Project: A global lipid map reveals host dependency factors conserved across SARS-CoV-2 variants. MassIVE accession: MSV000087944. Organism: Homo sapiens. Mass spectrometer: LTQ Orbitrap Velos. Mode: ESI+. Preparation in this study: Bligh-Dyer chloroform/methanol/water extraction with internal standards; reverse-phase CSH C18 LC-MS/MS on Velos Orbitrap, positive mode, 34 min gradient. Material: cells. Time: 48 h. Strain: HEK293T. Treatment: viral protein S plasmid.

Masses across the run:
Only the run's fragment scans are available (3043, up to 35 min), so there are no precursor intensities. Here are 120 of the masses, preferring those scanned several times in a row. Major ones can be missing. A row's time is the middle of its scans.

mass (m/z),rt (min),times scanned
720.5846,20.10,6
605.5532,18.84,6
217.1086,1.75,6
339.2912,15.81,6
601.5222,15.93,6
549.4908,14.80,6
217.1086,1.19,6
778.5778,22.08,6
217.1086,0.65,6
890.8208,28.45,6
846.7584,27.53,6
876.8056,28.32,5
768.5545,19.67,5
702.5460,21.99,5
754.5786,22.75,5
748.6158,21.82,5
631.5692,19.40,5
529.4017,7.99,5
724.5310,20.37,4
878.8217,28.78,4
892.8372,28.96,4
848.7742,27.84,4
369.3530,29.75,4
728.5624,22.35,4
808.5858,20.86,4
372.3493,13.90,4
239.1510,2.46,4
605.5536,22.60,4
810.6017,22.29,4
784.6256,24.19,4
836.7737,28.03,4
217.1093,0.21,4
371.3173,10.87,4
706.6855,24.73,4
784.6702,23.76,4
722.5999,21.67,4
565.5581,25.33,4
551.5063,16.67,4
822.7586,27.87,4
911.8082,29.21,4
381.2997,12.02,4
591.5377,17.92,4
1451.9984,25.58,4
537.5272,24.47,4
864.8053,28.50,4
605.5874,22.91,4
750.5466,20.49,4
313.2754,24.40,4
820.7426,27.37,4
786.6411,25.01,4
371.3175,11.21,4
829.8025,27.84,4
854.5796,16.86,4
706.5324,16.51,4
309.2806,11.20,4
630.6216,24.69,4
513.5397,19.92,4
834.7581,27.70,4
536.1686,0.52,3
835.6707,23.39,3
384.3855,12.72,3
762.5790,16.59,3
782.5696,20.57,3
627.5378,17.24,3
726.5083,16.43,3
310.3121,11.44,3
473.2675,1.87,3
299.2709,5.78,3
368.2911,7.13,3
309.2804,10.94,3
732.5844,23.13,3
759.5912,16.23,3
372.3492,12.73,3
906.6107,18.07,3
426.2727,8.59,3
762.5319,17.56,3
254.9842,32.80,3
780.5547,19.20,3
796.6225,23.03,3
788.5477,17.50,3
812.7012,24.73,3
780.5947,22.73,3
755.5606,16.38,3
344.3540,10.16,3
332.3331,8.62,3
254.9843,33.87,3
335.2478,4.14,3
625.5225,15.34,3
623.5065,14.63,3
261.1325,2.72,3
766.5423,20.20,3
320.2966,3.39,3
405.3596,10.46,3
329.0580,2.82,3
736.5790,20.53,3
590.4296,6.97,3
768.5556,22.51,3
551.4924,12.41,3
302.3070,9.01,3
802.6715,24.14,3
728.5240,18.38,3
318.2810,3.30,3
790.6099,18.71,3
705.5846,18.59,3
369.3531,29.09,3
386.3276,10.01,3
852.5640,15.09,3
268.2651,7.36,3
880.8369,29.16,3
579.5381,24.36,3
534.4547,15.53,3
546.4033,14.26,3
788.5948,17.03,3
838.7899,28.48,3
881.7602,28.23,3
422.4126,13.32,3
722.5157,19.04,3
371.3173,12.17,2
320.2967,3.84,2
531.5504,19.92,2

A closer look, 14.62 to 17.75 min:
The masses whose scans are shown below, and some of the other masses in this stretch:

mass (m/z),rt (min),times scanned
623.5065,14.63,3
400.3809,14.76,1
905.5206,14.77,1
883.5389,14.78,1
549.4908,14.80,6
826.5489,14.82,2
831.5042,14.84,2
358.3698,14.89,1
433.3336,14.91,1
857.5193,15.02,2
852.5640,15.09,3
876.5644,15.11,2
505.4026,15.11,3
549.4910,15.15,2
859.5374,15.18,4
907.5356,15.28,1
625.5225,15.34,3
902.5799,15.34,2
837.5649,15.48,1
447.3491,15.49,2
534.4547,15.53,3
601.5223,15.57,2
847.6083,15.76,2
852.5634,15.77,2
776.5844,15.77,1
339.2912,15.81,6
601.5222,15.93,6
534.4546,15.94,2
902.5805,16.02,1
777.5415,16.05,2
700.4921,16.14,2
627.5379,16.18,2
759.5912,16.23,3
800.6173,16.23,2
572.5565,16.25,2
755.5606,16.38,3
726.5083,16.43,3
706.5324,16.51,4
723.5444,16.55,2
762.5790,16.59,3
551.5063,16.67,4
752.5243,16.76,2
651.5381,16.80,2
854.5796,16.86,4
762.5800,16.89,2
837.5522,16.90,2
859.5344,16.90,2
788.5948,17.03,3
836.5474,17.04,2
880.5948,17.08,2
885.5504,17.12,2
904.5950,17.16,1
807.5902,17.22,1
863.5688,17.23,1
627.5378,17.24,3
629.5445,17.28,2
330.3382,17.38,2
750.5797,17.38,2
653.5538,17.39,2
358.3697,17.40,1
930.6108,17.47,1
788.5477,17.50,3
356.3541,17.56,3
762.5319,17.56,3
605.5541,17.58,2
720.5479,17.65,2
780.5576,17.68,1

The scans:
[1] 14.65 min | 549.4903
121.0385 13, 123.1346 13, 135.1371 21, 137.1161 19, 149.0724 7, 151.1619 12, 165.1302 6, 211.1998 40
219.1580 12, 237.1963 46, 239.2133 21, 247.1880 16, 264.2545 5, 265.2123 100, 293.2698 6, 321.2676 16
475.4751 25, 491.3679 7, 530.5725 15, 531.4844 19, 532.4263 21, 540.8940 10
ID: Ion formula C35H65O4+; adduct and structure open. This scan alone may not settle the call. Much of the strong signal is not assigned to this ion.

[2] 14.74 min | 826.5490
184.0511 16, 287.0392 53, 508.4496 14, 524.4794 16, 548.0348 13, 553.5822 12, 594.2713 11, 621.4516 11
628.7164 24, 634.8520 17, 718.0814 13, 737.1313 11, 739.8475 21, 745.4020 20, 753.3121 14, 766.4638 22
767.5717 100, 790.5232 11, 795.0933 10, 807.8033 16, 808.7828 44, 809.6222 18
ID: Ion formula probably C41H81NO13P+. This ion alone may not settle the call.

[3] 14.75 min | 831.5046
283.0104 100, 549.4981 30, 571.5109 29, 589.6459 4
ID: Likely the lipid PI 32:1 (C41H77O13P, [M+Na]+). This scan alone may not settle the call.

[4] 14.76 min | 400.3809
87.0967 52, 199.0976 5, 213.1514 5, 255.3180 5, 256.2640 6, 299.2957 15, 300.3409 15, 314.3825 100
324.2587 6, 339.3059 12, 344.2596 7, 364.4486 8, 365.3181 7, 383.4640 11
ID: Ion formula probably C24H50NO3+. Much of the strong signal is not assigned to this ion.

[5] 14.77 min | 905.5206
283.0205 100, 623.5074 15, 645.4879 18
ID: [M+Na]+ of PI 38:6, C47H79O13P.

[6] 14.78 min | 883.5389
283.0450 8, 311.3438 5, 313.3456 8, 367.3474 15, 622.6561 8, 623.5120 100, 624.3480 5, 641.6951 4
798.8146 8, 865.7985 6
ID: Elutes with scan 5, and the two masses fit one molecule, C47H79O13P, as [M+Na]+ there and [M+H]+ here. A weak lead: PI 38:6, C47H79O13P, [M+H]+. This scan alone may not settle the call.

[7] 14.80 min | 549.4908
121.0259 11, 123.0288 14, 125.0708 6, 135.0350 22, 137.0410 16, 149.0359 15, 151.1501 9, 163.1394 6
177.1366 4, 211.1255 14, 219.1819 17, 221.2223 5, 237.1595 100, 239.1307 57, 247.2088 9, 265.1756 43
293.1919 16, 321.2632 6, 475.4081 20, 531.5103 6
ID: Ion formula C35H65O4+; adduct and structure open. This scan alone may not settle the call. Much of the strong signal is not assigned to this ion.

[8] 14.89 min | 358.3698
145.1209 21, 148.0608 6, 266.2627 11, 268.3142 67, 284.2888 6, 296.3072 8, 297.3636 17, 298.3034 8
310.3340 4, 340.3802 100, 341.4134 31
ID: Ion formula probably C22H48NO2+.

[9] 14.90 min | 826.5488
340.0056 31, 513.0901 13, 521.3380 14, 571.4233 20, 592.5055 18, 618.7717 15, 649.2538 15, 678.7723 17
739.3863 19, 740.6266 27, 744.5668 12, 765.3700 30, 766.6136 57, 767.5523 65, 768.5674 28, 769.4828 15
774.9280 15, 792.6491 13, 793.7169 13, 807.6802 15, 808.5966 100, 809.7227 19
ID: Comes out with scan 3, and the two masses fit one molecule, C41H77O13P, as [M+Na]+ there and [M+NH4]+ here. The ion is then C41H81NO13P+.

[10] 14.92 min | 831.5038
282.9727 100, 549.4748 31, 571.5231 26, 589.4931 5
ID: Ion formula probably C41H77NaO13P+.

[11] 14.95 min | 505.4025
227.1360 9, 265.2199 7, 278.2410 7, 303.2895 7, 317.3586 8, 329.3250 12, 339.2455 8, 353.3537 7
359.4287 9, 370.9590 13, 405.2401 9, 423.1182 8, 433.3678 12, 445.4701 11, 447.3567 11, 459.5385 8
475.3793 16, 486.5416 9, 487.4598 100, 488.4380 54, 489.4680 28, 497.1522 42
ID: Ion formula probably C30H53N2O4+. This scan alone may not settle the call. Much of the strong signal is not assigned to this ion.

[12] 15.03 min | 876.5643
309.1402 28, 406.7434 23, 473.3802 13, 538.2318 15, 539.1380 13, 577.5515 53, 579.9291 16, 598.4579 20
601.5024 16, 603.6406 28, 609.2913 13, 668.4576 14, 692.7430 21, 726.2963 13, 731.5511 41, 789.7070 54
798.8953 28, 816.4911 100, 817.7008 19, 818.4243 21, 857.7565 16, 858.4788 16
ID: Ion formula probably C45H83NO13P+. Much of the strong signal is not assigned to this ion.

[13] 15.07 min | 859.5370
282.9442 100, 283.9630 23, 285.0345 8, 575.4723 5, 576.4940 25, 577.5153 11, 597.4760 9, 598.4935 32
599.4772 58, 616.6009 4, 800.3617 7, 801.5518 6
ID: Ion formula probably C45H80O13P+. This scan alone may not settle the call.

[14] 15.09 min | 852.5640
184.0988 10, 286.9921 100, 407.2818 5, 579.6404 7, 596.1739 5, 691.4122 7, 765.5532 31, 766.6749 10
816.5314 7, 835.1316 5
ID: Ion formula probably C43H83NO13P+. Class: Glycerophospholipids. This ion alone may not settle the call.

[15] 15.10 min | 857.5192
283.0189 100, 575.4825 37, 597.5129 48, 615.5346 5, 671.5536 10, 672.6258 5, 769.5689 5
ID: Ion formula probably C43H79NaO13P+.

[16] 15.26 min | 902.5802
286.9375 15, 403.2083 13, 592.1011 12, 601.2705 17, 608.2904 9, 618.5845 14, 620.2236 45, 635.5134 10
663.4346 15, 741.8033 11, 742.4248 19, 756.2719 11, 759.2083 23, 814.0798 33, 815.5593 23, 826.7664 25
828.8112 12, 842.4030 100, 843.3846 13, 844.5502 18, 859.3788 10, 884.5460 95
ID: Ion formula probably C47H85NO13P+.

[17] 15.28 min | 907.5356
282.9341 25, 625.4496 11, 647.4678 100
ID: Likely formula C47H81O13P ([M+Na]+, ion C47H81NaO13P+). Class: Glycerophospholipids. This scan alone may not settle the call.

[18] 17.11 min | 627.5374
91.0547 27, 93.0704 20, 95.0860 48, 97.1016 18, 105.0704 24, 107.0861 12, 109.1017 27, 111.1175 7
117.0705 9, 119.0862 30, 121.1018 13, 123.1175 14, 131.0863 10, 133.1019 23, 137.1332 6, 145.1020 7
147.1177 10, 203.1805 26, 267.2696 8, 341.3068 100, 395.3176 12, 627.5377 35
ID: Ion formula probably C41H71O4+.

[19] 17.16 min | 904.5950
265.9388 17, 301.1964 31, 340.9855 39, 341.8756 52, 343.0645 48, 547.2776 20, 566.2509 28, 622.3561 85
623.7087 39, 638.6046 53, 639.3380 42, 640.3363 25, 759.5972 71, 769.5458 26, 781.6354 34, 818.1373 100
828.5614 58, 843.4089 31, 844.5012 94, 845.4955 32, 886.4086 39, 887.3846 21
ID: Ion formula probably C47H87NO13P+.

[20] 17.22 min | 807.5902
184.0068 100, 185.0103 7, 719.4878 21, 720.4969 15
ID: Ion formula probably C42H84N2O10P+. This scan alone may not settle the call.

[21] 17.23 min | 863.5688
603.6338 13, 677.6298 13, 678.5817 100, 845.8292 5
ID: Ion formula probably C50H80NaO10+.

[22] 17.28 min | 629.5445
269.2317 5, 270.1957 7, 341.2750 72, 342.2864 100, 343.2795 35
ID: Ion formula probably C41H71O4+. The selected precursor is its M+2 isotope peak.

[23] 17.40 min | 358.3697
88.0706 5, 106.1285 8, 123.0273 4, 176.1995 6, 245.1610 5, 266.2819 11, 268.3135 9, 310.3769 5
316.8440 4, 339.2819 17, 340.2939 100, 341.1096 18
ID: Ion formula C22H48NO2+; adduct and structure open.

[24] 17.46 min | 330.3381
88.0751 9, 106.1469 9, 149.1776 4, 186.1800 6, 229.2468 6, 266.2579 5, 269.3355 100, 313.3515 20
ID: Ion formula probably C20H44NO2+. Much of the strong signal is not assigned to this ion.

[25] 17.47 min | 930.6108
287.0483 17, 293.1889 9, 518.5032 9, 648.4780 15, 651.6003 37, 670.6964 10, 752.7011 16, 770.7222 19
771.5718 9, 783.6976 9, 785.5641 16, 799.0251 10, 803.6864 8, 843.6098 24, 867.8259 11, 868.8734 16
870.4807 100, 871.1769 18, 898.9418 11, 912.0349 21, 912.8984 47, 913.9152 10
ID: Ion formula probably C49H89NO13P+. Much of the strong signal is not assigned to this ion.

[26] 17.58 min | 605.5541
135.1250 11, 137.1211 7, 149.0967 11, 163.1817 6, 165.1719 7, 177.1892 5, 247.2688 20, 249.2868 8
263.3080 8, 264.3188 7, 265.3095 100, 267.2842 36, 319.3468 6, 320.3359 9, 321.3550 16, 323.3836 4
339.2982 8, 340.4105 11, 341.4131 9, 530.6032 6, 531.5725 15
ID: Ion formula C39H73O4+; adduct and structure open. This scan alone may not settle the call. Much of the strong signal is not assigned to this ion.

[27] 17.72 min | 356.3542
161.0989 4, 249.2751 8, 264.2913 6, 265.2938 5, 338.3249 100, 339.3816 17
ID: Ion formula C22H46NO2+; adduct and structure open. This scan alone may not settle the call. Much of the strong signal is not assigned to this ion.

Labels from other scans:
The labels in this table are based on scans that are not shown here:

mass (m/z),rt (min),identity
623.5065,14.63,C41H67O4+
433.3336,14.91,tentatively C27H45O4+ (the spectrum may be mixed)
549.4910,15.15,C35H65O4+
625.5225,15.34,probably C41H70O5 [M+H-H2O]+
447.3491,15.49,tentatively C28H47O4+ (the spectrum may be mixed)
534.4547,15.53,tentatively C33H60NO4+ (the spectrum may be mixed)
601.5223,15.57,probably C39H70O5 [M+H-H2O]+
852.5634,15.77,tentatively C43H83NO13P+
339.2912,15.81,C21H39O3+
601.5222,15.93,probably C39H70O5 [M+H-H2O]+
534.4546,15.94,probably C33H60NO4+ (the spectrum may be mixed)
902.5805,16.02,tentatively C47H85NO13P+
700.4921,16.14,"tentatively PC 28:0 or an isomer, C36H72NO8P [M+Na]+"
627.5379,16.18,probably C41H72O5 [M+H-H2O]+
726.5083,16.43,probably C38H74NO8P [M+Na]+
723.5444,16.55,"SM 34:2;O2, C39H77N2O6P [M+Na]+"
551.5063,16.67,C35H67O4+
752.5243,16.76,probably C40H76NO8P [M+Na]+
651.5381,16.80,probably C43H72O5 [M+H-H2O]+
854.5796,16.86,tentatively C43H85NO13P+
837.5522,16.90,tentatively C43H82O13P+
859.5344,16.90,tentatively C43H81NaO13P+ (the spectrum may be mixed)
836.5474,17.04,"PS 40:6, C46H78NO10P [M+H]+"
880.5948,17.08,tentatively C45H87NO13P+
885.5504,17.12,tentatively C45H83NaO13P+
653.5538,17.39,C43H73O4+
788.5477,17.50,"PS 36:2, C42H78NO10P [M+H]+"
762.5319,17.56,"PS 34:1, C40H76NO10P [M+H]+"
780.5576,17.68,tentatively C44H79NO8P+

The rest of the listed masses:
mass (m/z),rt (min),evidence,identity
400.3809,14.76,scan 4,tentatively C24H50NO3+ (the spectrum may be mixed)
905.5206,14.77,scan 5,"PI 38:6, C47H79O13P [M+Na]+"
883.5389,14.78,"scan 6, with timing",probably [M+H]+ of the molecule that gives 905.5206 (PI 38:6)
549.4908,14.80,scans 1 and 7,probably C35H65O4+ (the spectrum may be mixed)
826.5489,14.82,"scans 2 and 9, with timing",probably [M+NH4]+ of the molecule that gives 831.5042 (likely PI 32:1)
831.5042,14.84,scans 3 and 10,"likely PI 32:1, C41H77O13P [M+Na]+"
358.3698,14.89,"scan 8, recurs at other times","tentatively C22H48NO2+ (perhaps background, or a peak's tail)"
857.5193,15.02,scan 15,tentatively C43H79NaO13P+
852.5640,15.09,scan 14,tentatively C43H83NO13P+
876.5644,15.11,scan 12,tentatively C45H83NO13P+ (the spectrum may be mixed)
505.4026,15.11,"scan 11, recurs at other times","tentatively C30H53N2O4+ (the spectrum may be mixed) (perhaps background, or a peak's tail)"
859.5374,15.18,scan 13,tentatively C45H80O13P+
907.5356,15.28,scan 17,probably C47H81O13P [M+Na]+
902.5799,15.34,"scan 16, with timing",probably [M+NH4]+ of the molecule that gives 907.5356 (C47H81O13P)
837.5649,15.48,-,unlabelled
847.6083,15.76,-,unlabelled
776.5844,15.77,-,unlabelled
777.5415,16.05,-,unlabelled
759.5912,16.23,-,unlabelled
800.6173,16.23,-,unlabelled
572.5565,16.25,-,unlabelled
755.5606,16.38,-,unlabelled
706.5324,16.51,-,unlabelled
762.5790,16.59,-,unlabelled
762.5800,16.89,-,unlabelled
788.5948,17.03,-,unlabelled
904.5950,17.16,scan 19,tentatively C47H87NO13P+
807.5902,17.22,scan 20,tentatively C42H84N2O10P+
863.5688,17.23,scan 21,tentatively C50H80NaO10+
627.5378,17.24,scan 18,tentatively C41H71O4+
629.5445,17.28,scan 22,perhaps an isotope peak of C41H71O4+
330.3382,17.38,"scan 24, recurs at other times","tentatively C20H44NO2+ (the spectrum may be mixed) (perhaps background, or a peak's tail)"
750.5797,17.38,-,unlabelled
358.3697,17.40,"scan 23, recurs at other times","probably C22H48NO2+ (perhaps background, or a peak's tail)"
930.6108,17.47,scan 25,tentatively C49H89NO13P+ (the spectrum may be mixed)
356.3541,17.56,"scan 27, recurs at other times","probably C22H46NO2+ (the spectrum may be mixed) (perhaps background, or a peak's tail)"
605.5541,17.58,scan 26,probably C39H73O4+ (the spectrum may be mixed)
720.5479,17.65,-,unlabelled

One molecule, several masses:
- At 14.77 min, 2 masses probably come from one molecule, PI 38:6 (C47H79O13P): 905.5206 [M+Na]+ and 883.5389 [M+H]+.
- At 14.84 min, 2 masses probably come from one molecule, likely PI 32:1 (C41H77O13P): 831.5042 [M+Na]+ and 826.5489 [M+NH4]+.
- At 15.28 min, 2 masses probably come from one molecule, C47H81O13P: 907.5356 [M+Na]+ and 902.5799 [M+NH4]+.